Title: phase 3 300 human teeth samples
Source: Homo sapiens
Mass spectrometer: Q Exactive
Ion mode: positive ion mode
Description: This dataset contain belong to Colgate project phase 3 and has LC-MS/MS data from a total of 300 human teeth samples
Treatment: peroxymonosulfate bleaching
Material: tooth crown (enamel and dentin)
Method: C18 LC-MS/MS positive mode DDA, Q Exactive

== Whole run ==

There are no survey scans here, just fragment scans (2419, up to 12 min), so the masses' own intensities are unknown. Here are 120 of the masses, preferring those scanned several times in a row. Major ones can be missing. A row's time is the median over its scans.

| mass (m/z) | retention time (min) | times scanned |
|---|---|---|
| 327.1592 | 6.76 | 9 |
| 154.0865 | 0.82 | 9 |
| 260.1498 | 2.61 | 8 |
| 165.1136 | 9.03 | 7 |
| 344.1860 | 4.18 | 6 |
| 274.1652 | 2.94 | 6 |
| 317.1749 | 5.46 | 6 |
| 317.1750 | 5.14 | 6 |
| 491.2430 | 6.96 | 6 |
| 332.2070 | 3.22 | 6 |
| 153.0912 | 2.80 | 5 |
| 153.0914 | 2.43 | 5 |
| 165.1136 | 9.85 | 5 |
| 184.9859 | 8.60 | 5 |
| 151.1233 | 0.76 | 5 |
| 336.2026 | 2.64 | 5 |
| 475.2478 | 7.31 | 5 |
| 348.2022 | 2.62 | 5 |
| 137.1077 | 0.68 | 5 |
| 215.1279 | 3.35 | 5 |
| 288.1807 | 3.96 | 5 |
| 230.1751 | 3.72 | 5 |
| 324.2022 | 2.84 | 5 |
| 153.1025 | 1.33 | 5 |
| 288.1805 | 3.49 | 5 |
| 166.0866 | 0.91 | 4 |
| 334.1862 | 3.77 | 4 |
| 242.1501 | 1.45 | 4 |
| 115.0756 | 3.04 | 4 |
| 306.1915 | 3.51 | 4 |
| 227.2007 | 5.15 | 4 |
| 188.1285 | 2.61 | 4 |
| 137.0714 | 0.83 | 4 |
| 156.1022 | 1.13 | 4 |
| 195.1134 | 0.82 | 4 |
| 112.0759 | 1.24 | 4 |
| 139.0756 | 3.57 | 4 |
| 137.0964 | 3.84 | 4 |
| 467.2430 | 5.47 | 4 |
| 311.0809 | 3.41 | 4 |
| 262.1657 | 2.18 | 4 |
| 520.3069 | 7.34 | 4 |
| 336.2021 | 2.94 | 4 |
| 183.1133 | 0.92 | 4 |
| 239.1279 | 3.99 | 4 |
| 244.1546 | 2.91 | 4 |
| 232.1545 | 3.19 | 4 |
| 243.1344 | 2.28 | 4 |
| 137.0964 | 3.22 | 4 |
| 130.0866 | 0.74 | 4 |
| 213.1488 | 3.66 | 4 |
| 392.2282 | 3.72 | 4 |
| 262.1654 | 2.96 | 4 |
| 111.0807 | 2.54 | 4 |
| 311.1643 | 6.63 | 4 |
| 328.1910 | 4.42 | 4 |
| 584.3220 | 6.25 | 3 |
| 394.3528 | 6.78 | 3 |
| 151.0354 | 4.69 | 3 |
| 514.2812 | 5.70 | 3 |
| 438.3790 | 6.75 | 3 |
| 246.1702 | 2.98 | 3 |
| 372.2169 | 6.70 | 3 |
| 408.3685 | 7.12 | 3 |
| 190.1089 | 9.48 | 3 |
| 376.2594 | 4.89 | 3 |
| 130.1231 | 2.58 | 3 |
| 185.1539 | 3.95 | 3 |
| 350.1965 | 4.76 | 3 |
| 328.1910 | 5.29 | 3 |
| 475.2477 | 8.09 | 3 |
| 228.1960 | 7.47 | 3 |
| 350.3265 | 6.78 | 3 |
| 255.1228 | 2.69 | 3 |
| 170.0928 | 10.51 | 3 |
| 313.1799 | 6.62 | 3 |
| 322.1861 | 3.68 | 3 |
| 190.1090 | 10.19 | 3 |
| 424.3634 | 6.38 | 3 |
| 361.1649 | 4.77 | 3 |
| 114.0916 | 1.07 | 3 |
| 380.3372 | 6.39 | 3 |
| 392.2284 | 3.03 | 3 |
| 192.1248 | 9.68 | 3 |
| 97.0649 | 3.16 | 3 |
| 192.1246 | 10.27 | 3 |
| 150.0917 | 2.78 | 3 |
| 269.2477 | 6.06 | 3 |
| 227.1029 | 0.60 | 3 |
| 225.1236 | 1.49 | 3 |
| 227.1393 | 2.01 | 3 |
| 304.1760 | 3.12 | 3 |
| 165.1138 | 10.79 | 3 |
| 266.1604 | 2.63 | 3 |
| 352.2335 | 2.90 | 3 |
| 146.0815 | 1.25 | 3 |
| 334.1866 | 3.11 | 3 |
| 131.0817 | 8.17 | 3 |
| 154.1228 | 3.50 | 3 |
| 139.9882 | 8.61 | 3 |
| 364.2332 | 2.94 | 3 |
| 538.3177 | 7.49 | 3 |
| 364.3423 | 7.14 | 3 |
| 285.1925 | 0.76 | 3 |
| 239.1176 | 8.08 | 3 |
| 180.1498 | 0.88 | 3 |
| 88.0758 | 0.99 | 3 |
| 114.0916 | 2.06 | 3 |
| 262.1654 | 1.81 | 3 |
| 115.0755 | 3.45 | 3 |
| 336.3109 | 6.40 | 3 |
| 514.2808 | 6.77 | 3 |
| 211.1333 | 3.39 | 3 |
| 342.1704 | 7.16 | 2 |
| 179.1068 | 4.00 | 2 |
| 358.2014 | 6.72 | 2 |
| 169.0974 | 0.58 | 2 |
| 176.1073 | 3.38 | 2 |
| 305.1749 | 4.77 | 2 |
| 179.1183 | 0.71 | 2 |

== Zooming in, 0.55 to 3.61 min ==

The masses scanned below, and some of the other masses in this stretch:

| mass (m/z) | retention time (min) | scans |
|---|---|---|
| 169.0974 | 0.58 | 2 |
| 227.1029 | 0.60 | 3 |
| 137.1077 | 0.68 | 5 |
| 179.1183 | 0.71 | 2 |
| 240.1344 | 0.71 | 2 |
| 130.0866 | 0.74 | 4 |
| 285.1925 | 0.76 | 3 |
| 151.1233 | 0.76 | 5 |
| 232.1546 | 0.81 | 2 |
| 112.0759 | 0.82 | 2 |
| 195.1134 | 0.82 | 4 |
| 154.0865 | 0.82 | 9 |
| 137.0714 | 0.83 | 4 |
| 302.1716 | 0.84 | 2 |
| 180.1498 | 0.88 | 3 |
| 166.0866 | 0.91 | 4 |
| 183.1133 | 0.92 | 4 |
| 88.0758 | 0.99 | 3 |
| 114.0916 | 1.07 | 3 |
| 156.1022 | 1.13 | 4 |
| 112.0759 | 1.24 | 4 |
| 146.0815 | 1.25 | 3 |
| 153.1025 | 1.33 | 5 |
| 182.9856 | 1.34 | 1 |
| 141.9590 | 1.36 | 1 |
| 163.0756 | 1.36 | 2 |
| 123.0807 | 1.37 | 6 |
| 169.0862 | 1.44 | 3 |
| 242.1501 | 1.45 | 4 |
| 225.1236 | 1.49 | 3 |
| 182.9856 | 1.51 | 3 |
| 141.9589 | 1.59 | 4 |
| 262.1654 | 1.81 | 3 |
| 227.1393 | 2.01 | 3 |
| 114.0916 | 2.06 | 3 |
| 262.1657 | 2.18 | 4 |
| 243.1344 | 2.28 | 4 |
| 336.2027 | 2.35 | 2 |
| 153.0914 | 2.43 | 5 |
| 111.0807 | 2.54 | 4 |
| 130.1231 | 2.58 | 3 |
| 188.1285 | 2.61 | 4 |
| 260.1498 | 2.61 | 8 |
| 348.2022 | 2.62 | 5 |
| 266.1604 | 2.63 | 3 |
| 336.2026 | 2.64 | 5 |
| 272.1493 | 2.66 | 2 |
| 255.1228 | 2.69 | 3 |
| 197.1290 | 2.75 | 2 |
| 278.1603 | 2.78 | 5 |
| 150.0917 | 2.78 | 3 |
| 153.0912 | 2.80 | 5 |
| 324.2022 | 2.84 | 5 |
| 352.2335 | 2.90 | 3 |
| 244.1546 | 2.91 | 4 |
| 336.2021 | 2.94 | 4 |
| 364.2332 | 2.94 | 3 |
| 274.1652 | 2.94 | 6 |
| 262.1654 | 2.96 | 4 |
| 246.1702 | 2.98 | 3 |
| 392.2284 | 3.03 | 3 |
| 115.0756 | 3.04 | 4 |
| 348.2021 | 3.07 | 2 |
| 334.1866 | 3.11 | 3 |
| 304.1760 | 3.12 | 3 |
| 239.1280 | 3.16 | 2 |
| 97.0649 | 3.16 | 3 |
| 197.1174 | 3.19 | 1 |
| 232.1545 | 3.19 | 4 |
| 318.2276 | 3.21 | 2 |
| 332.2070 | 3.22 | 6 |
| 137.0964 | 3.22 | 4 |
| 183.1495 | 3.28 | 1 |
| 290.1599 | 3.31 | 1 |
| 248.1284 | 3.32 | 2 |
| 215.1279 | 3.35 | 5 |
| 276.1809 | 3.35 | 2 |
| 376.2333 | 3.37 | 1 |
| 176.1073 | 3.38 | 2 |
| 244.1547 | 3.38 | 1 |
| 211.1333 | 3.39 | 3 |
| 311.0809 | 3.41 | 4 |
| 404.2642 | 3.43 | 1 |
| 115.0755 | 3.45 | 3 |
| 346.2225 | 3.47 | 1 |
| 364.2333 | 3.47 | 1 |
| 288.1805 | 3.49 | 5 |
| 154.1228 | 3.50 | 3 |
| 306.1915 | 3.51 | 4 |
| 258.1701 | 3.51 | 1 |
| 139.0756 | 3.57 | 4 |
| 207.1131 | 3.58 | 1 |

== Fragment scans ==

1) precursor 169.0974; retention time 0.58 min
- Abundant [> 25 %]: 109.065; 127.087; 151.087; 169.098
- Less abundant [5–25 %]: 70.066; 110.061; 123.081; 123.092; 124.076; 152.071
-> The ion is C8H13N2O2+.
Annotated peaks:
- 70.066 C4H8N+ loss of C4H5NO2
- 109.065 C7H9O+ loss of CH4N2O
- 110.061 C6H8NO+ loss of C2H5NO
- 124.076 C7H10NO+ loss of CH3NO
- 127.087 C6H11N2O+ loss of C2H2O
- 151.087 C8H11N2O+ loss of H2O
- 152.071 C8H10NO2+ loss of NH3
- 169.098 precursor

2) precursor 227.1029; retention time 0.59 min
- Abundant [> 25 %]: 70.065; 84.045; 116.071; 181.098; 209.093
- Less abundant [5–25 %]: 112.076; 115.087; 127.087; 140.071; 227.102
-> The ion is C10H15N2O4+. Class: Carboxylic acids and derivatives.
Annotated peaks:
- 70.065 C4H8N+
- 84.045 C4H6NO+
- 112.076 C6H10NO+
- 115.087 C5H11N2O+
- 116.071 C5H10NO2+
- 127.087 C6H11N2O+
- 140.071 C7H10NO2+ loss of C3H5NO2
- 181.098 C9H13N2O2+ loss of CH2O2
- 209.093 C10H13N2O3+ loss of H2O
- 227.102 precursor

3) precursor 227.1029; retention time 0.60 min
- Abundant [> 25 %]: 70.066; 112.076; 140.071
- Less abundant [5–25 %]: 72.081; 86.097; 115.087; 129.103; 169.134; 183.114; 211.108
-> Likely formula C10H14N2O4 ([M+H]+, ion C10H15N2O4+). Class: Carboxylic acids and derivatives.
Annotated peaks:
- 70.066 C4H8N+
- 72.081 C4H10N+
- 86.097 C5H12N+
- 112.076 C6H10NO+
- 115.087 C5H11N2O+
- 129.103 C6H13N2O+ loss of C4H2O3
- 140.071 C7H10NO2+ loss of C3H5NO2
- 183.114 C9H15N2O2+ loss of CO2

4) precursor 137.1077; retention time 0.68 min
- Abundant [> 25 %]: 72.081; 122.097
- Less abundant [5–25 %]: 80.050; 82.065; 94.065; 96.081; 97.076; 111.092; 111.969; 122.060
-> The ion is C8H13N2+.
Annotated peaks:
- 72.081 C4H10N+ loss of C4H3N
- 80.050 C5H6N+ loss of C3H7N
- 82.065 C5H8N+ loss of C3H5N
- 94.065 C6H8N+ loss of C2H5N
- 96.081 C6H10N+ loss of C2H3N
- 97.076 C5H9N2+ loss of C3H4
- 111.092 C6H11N2+ loss of C2H2

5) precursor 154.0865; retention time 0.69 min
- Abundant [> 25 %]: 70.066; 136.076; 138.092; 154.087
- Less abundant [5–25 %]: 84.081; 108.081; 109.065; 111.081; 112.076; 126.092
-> The ion is C8H12NO2+.
Annotated peaks:
- 70.066 C4H8N+ loss of C4H4O2
- 84.081 C5H10N+ loss of C3H2O2
- 108.081 C7H10N+ loss of CH2O2
- 109.065 C7H9O+ loss of CH3NO
- 111.081 C7H11O+ loss of HNCO
- 112.076 C6H10NO+ loss of C2H2O
- 126.092 C7H12NO+ loss of CO
- 136.076 C8H10NO+ loss of H2O
- 154.087 precursor

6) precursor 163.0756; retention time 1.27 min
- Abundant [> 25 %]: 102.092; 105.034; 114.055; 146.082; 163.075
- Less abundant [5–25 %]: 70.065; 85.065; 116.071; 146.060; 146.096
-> Fragments with one fitting formula: 102.092 C5H12NO+, 85.065 C5H9O+, 70.065 C4H8N+. Often a marker: 70.065 (proline immonium); isomers are possible.

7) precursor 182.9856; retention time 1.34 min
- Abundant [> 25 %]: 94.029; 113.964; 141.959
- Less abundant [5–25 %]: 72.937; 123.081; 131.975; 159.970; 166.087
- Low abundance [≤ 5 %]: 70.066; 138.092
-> Probably not a sample metabolite as such: iron adduct ion, FeC5H7N2O2+.

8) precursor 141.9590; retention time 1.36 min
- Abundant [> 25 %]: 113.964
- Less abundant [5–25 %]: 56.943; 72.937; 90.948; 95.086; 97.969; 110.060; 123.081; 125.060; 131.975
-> Probably not a sample metabolite as such: iron adduct ion, FeC3H4NO2+.

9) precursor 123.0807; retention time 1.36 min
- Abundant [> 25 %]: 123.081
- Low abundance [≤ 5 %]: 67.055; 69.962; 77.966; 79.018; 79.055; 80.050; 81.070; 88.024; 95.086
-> Likely formula C8H10O ([M+H]+, ion C8H11O+).
Annotated peaks:
- 67.055 C5H7+ loss of C3H4O
- 79.018 C5H3O+ loss of C3H8
- 79.055 C6H7+ loss of C2H4O
- 81.070 C6H9+ loss of C2H2O
- 95.086 C7H11+ loss of CO

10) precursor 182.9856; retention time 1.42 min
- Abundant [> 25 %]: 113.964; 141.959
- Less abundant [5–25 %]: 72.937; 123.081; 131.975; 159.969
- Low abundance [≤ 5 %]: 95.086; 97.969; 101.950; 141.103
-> Likely inorganic or metal-containing ion.

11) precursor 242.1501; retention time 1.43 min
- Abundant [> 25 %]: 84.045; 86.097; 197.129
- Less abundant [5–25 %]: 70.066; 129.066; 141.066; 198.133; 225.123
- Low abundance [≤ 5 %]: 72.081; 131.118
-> [M+H]+ of C11H19N3O3; a weak lead is CC(C)CC1NC(=O)C(CCC(N)=O)NC1=O or something close to it. Class: Carboxylic acids and derivatives.
Annotated peaks:
- 70.066 C4H8N+
- 84.045 C4H6NO+
- 86.097 C5H12N+
- 129.066 C5H9N2O2+
- 141.066 C6H9N2O2+
- 197.129 C10H17N2O2+ loss of CH3NO
- 225.123 C11H17N2O3+ loss of NH3

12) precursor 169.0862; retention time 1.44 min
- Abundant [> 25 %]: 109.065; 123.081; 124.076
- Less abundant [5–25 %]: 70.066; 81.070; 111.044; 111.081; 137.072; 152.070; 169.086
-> Likely formula C9H12O3 ([M+H]+, ion C9H13O3+). This scan alone may not settle the call.
Annotated peaks:
- 81.070 C6H9+ loss of C3H4O3
- 109.065 C7H9O+ loss of C2H4O2
- 111.044 C6H7O2+ loss of C3H6O
- 111.081 C7H11O+ loss of C2H2O2
- 169.086 precursor

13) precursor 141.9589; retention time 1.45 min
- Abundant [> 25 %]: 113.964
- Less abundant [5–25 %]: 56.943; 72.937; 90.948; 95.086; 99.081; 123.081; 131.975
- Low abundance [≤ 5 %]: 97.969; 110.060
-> Probably not a sample metabolite as such: iron adduct ion, FeC3H4NO2+.

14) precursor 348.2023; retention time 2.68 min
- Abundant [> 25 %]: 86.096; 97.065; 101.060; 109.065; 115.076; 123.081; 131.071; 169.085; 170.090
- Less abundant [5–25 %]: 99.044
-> Ion formula probably C16H30NO7+.
Annotated peaks:
- 97.065 C6H9O+
- 99.044 C5H7O2+
- 101.060 C5H9O2+
- 109.065 C7H9O+
- 115.076 C6H11O2+
- 131.071 C6H11O3+
- 169.085 C9H13O3+

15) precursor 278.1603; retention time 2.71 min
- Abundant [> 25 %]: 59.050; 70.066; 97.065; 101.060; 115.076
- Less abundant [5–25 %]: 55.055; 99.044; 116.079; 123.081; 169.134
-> The ion is C12H24NO6+. This scan alone may not settle the call.
Annotated peaks:
- 55.055 C4H7+
- 59.050 C3H7O+
- 97.065 C6H9O+
- 99.044 C5H7O2+
- 101.060 C5H9O2+
- 115.076 C6H11O2+

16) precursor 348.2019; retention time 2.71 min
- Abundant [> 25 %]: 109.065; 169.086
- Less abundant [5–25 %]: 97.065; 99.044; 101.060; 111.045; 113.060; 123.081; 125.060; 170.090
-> Likely formula C16H26O7 ([M+NH4]+, ion C16H30NO7+).
Annotated peaks:
- 97.065 C6H9O+
- 99.044 C5H7O2+
- 101.060 C5H9O2+
- 109.065 C7H9O+
- 111.045 C6H7O2+
- 113.060 C6H9O2+
- 125.060 C7H9O2+
- 169.086 C9H13O3+

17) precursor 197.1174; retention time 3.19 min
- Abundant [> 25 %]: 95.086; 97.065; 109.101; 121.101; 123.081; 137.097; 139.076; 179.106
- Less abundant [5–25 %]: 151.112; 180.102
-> The ion is C11H17O3+.
Annotated peaks:
- 95.086 C7H11+
- 97.065 C6H9O+
- 109.101 C8H13+ loss of C3H4O3
- 121.101 C9H13+ loss of C2H4O3
- 137.097 C9H13O+ loss of C2H4O2
- 139.076 C8H11O2+ loss of C3H6O
- 151.112 C10H15O+ loss of CH2O2
- 179.106 C11H15O2+ loss of H2O

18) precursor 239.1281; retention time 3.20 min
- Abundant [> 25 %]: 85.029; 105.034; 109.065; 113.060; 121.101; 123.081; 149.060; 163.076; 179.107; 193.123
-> Best formula C13H18O4 as [M+H]+; not identified further.
Annotated peaks:
- 85.029 C4H5O2+
- 105.034 C7H5O+
- 109.065 C7H9O+
- 113.060 C6H9O2+
- 121.101 C9H13+
- 149.060 C9H9O2+ loss of C4H10O2
- 163.076 C10H11O2+ loss of C3H8O2
- 179.107 C11H15O2+ loss of C2H4O2
- 193.123 C12H17O2+ loss of CH2O2

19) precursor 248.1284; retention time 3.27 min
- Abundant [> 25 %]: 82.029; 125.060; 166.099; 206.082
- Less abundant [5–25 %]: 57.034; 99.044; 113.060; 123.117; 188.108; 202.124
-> Likely formula C14H17NO3 ([M+H]+, ion C14H18NO3+).
Annotated peaks:
- 57.034 C3H5O+
- 82.029 C4H4NO+
- 99.044 C5H7O2+
- 113.060 C6H9O2+
- 123.117 C9H15+
- 125.060 C7H9O2+
- 166.099 C10H14O2+•
- 188.108 C12H14NO+ loss of C2H4O2
- 202.124 C13H16NO+ loss of CH2O2
- 206.082 C11H12NO3+ loss of C3H6

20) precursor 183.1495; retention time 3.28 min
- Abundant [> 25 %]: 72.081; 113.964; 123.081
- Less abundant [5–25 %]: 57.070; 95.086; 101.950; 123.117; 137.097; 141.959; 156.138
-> Likely formula C10H18N2O ([M+H]+, ion C10H19N2O+).
Annotated peaks:
- 57.070 C4H9+
- 72.081 C4H10N+
- 95.086 C7H11+ loss of C3H8N2O
- 123.117 C9H15+ loss of CH4N2O
- 137.097 C9H13O+ loss of CH6N2
- 156.138 C9H18NO+ loss of HCN

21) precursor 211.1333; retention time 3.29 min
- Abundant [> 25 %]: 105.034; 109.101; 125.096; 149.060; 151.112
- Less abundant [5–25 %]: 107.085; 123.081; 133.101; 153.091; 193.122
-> The ion is C12H19O3+.
Annotated peaks:
- 105.034 C7H5O+
- 107.085 C8H11+
- 109.101 C8H13+
- 125.096 C8H13O+ loss of C4H6O2
- 133.101 C10H13+ loss of C2H6O3
- 149.060 C9H9O2+
- 151.112 C10H15O+ loss of C2H4O2
- 153.091 C9H13O2+ loss of C3H6O
- 193.122 C12H17O2+ loss of H2O

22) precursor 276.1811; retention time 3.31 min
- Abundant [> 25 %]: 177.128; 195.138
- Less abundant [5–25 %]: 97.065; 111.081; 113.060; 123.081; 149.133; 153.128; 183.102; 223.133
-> Likely formula C13H22O5 ([M+NH4]+, ion C13H26NO5+).
Annotated peaks:
- 97.065 C6H9O+
- 111.081 C7H11O+
- 113.060 C6H9O2+
- 149.133 C11H17+
- 153.128 C10H17O+
- 177.128 C12H17O+
- 183.102 C10H15O3+
- 195.138 C12H19O2+
- 223.133 C13H19O3+ loss of 2 H2O + NH3

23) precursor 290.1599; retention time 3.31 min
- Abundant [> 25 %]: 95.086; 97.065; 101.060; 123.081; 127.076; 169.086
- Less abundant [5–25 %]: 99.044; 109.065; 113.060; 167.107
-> The ion is C13H24NO6+.
Annotated peaks:
- 95.086 C7H11+
- 97.065 C6H9O+
- 99.044 C5H7O2+
- 101.060 C5H9O2+
- 109.065 C7H9O+
- 113.060 C6H9O2+
- 127.076 C7H11O2+
- 167.107 C10H15O2+
- 169.086 C9H13O3+

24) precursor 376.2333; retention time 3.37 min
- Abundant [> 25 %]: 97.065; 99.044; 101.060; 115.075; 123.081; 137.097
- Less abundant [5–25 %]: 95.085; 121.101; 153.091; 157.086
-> Likely formula C18H30O7 ([M+NH4]+, ion C18H34NO7+).
Annotated peaks:
- 95.085 C7H11+
- 97.065 C6H9O+
- 99.044 C5H7O2+
- 101.060 C5H9O2+
- 115.075 C6H11O2+
- 121.101 C9H13+
- 137.097 C9H13O+
- 153.091 C9H13O2+
- 157.086 C8H13O3+

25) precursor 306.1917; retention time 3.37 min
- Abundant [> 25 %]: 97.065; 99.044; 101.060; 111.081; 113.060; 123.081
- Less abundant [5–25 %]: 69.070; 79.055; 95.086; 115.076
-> Likely formula C14H24O6 ([M+NH4]+, ion C14H28NO6+).
Annotated peaks:
- 69.070 C5H9+
- 79.055 C6H7+
- 95.086 C7H11+
- 97.065 C6H9O+
- 99.044 C5H7O2+
- 101.060 C5H9O2+
- 111.081 C7H11O+
- 113.060 C6H9O2+
- 115.076 C6H11O2+

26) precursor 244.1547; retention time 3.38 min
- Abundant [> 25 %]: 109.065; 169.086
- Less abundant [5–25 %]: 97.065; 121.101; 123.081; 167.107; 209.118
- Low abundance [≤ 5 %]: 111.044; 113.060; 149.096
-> The ion is C12H22NO4+.
Annotated peaks:
- 97.065 C6H9O+
- 109.065 C7H9O+
- 111.044 C6H7O2+
- 113.060 C6H9O2+
- 121.101 C9H13+
- 149.096 C10H13O+
- 167.107 C10H15O2+ loss of C2H7NO2
- 169.086 C9H13O3+ loss of C3H9NO
- 209.118 C12H17O3+ loss of H2O + NH3

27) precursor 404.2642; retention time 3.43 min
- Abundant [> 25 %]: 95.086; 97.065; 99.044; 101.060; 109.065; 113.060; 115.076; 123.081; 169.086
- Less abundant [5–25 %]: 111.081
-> Likely formula C20H34O7 ([M+NH4]+, ion C20H38NO7+).
Annotated peaks:
- 95.086 C7H11+
- 97.065 C6H9O+
- 99.044 C5H7O2+
- 101.060 C5H9O2+
- 109.065 C7H9O+
- 111.081 C7H11O+
- 113.060 C6H9O2+
- 115.076 C6H11O2+
- 169.086 C9H13O3+

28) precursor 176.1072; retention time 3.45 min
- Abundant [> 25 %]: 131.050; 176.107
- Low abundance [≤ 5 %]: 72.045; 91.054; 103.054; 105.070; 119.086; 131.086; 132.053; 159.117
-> The ion is C11H14NO+.
Annotated peaks:
- 72.045 C3H6NO+
- 91.054 C7H7+ loss of C4H7NO
- 103.054 C8H7+ loss of C3H7NO
- 131.050 C9H7O+ loss of C2H7N
- 176.107 precursor

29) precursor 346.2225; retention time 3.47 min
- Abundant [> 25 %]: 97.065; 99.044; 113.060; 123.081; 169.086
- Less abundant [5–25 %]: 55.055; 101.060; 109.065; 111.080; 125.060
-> The ion is C17H32NO6+.
Annotated peaks:
- 55.055 C4H7+
- 97.065 C6H9O+
- 99.044 C5H7O2+
- 101.060 C5H9O2+
- 109.065 C7H9O+
- 111.080 C7H11O+
- 113.060 C6H9O2+
- 125.060 C7H9O2+
- 169.086 C9H13O3+

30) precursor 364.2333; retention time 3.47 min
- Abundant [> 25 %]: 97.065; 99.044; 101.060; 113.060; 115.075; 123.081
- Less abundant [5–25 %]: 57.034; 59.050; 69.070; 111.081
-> Likely formula C17H30O7 ([M+NH4]+, ion C17H34NO7+).
Annotated peaks:
- 57.034 C3H5O+
- 59.050 C3H7O+
- 69.070 C5H9+
- 97.065 C6H9O+
- 99.044 C5H7O2+
- 101.060 C5H9O2+
- 111.081 C7H11O+
- 113.060 C6H9O2+
- 115.075 C6H11O2+

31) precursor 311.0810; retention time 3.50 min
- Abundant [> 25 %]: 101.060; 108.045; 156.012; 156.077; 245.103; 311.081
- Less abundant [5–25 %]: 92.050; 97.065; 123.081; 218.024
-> Formula C12H14N4O4S, ion [M+H]+. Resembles Sulfadimethoxine (COc1cc(NS(=O)(=O)c2ccc(N)cc2)nc(OC)n1) but not peak for peak; possibly an isomer. Alternative with the same formula: Sulfadoxine (COc1ncnc(NS(=O)(=O)c2ccc(N)cc2)c1OC).
Annotated peaks:
- 92.050 C6H6N+
- 108.045 C6H6NO+
- 156.012 C6H6NO2S+
- 156.077 C6H10N3O2+
- 218.024 C6H8N3O4S+ loss of C6H7N
- 245.103 C12H13N4O2+ loss of H2O2S
- 311.081 precursor

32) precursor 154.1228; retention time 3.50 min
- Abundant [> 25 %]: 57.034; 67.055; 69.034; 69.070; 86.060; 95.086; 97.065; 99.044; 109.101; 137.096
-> The ion is C9H16NO+.
Annotated peaks:
- 57.034 C3H5O+ loss of C6H11N
- 67.055 C5H7+ loss of C4H9NO
- 69.034 C4H5O+ loss of C5H11N
- 69.070 C5H9+ loss of C4H7NO
- 86.060 C4H8NO+ loss of C5H8
- 95.086 C7H11+ loss of C2H5NO
- 97.065 C6H9O+ loss of C3H7N
- 109.101 C8H13+ loss of CH3NO
- 137.096 C9H13O+ loss of NH3

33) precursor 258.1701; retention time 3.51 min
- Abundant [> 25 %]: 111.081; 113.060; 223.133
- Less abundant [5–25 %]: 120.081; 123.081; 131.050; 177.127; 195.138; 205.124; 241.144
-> The ion is C13H24NO4+. Class: Lactones.
Annotated peaks:
- 111.081 C7H11O+
- 113.060 C6H9O2+
- 131.050 C9H7O+
- 177.127 C12H17O+
- 195.138 C12H19O2+ loss of CH5NO2
- 205.124 C13H17O2+ loss of 2 H2O + NH3
- 223.133 C13H19O3+ loss of H2O + NH3
- 241.144 C13H21O4+ loss of NH3

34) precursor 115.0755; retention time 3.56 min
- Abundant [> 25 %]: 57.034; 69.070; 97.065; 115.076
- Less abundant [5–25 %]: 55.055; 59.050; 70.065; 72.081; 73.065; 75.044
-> The ion is C6H11O2+.
Annotated peaks:
- 55.055 C4H7+ loss of C2H4O2
- 57.034 C3H5O+ loss of C3H6O
- 59.050 C3H7O+ loss of C3H4O
- 69.070 C5H9+ loss of CH2O2
- 73.065 C4H9O+ loss of C2H2O
- 75.044 C3H7O2+ loss of C3H4
- 97.065 C6H9O+ loss of H2O
- 115.076 precursor

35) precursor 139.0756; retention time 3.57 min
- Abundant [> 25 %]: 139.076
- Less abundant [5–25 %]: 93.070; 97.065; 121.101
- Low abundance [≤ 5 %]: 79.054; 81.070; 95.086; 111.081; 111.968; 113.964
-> The ion is C8H11O2+.
Annotated peaks:
- 79.054 C6H7+ loss of C2H4O2
- 81.070 C6H9+ loss of C2H2O2
- 93.070 C7H9+ loss of CH2O2
- 95.086 C7H11+ loss of CO2
- 97.065 C6H9O+ loss of C2H2O
- 111.081 C7H11O+ loss of CO
- 139.076 precursor
Possible structures for C8H10O2 [M+H]+ (probability):
- 2-Acetyl-3,5-dimethylfuran, CC(=O)c1oc(C)cc1C: 0.09
- 3-Acetyl-2,5-dimethylfuran, CC(=O)c1cc(C)oc1C: 0.07
- 1-(4,5-dimethylfuran-2-yl)ethanone, CC(=O)c1cc(C)c(C)o1: 0.04
- [(E)-hex-2-en-4-ynyl] acetate, CC#CC=CCOC(C)=O: 0.03
- other: 0.77

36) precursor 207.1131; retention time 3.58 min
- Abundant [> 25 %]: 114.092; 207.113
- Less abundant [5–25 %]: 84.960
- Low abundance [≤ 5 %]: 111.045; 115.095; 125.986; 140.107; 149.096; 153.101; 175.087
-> The ion is C11H15N2O2+.
Annotated peaks:
- 111.045 C6H7O2+ loss of C5H8N2
- 114.092 C6H12NO+ loss of C5H3NO
- 140.107 C8H14NO+ loss of C3HNO
- 175.087 C10H11N2O+ loss of CH4O
- 207.113 precursor
Possible structures for C11H16N2O3 [M+H-H2O]+ (probability):
- COC1CC(CO)N(C(=O)c2ccc[nH]2)C1: 0.21
- other: 0.79

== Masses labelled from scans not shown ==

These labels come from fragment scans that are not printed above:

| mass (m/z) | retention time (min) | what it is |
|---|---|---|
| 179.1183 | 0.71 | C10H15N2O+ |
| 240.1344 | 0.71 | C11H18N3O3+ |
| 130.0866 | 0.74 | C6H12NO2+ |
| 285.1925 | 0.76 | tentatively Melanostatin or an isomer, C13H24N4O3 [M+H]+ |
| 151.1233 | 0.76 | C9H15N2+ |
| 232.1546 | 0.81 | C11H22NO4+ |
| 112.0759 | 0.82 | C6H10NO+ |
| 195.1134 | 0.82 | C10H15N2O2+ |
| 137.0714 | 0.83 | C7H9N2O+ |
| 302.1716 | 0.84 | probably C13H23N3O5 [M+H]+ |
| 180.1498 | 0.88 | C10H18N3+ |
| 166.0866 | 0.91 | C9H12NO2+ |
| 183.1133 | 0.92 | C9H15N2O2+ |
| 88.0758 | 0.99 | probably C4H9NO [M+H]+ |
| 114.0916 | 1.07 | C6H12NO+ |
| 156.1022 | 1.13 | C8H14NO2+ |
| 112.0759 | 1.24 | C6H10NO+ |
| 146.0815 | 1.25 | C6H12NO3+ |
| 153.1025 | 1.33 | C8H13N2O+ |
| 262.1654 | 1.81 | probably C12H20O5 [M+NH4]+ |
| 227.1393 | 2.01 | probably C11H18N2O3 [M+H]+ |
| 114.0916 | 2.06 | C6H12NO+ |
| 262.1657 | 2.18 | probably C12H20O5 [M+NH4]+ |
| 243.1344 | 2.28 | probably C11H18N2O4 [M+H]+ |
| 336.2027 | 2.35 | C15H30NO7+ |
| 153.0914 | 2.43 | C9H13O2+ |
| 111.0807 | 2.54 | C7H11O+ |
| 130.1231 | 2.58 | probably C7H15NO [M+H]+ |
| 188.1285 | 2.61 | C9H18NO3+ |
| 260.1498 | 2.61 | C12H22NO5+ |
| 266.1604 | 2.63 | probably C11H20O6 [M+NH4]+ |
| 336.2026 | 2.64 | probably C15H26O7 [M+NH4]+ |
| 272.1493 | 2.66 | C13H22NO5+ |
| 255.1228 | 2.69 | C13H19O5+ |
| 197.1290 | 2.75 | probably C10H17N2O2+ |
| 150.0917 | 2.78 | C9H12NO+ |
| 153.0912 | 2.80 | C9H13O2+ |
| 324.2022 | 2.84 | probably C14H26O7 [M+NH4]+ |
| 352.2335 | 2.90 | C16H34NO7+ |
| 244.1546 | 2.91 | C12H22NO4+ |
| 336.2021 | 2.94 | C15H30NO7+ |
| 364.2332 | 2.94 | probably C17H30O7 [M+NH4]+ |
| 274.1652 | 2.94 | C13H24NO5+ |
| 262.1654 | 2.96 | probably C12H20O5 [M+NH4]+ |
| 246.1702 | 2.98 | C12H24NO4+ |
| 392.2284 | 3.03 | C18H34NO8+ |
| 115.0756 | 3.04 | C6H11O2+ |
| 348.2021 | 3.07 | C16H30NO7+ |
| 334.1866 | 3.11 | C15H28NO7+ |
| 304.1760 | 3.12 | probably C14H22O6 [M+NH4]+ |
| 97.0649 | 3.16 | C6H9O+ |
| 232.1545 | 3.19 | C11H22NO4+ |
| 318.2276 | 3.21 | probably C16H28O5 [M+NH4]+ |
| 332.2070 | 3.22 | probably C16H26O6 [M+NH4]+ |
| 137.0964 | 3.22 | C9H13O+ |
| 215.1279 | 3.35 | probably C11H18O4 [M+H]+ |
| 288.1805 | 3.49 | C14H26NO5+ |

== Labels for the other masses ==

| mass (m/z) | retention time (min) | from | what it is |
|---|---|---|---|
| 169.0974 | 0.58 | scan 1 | C8H13N2O2+ |
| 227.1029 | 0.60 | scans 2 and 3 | probably C10H14N2O4 [M+H]+ |
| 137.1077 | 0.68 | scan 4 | C8H13N2+ |
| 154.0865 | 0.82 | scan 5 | C8H12NO2+ |
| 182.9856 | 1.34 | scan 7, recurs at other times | probably an iron adduct ion (perhaps background, or a peak's tail) |
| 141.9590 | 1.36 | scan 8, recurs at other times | probably an iron adduct ion (perhaps background, or a peak's tail) |
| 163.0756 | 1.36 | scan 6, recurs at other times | unlabelled (perhaps background, or a peak's tail) |
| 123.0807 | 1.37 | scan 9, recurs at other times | probably C8H10O [M+H]+ (perhaps background, or a peak's tail) |
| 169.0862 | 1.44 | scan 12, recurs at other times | probably C9H12O3 [M+H]+ (perhaps background, or a peak's tail) |
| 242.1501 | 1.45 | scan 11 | tentatively CC(C)CC1NC(=O)C(CCC(N)=O)NC1=O or an isomer, C11H19N3O3 [M+H]+ |
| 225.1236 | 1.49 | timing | probably [M+H-NH3]+ of the molecule that gives 242.1501 (tentatively CC(C)CC1NC(=O)C(CCC(N)=O)NC1=O or an isomer) |
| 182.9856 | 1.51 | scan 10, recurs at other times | probably an inorganic or metal-containing ion (perhaps background, or a peak's tail) |
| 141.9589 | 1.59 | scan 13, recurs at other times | probably an iron adduct ion (perhaps background, or a peak's tail) |
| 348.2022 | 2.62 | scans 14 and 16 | probably C16H26O7 [M+NH4]+ |
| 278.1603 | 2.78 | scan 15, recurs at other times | probably C12H24NO6+ (perhaps background, or a peak's tail) |
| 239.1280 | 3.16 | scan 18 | probably C13H18O4 [M+H]+ |
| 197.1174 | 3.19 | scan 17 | C11H17O3+ |
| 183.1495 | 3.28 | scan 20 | probably C10H18N2O [M+H]+ |
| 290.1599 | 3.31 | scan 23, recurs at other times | C13H24NO6+ (perhaps background, or a peak's tail) |
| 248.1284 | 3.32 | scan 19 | probably C14H17NO3 [M+H]+ |
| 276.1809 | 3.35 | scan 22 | probably C13H22O5 [M+NH4]+ |
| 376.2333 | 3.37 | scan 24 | probably C18H30O7 [M+NH4]+ |
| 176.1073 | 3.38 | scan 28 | C11H14NO+ |
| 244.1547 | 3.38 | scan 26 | C12H22NO4+ |
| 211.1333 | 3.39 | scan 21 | C12H19O3+ |
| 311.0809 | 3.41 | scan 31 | tentatively Sulfadimethoxine or an isomer, C12H14N4O4S [M+H]+, often an added standard |
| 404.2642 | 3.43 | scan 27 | probably C20H34O7 [M+NH4]+ |
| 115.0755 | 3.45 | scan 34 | C6H11O2+ |
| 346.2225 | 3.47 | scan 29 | C17H32NO6+ |
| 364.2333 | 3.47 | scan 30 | probably C17H30O7 [M+NH4]+ |
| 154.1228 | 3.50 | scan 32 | C9H16NO+ |
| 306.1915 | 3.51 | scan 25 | probably C14H24O6 [M+NH4]+ |
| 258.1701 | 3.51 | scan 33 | C13H24NO4+ |
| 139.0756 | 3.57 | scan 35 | C8H11O2+ |
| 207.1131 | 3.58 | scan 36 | C11H15N2O2+ |

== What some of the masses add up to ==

- At 1.45 min, 2 masses probably come from one molecule, tentatively CC(C)CC1NC(=O)C(CCC(N)=O)NC1=O or an isomer (C11H19N3O3): 242.1501 [M+H]+ and 225.1236 [M+H-NH3]+.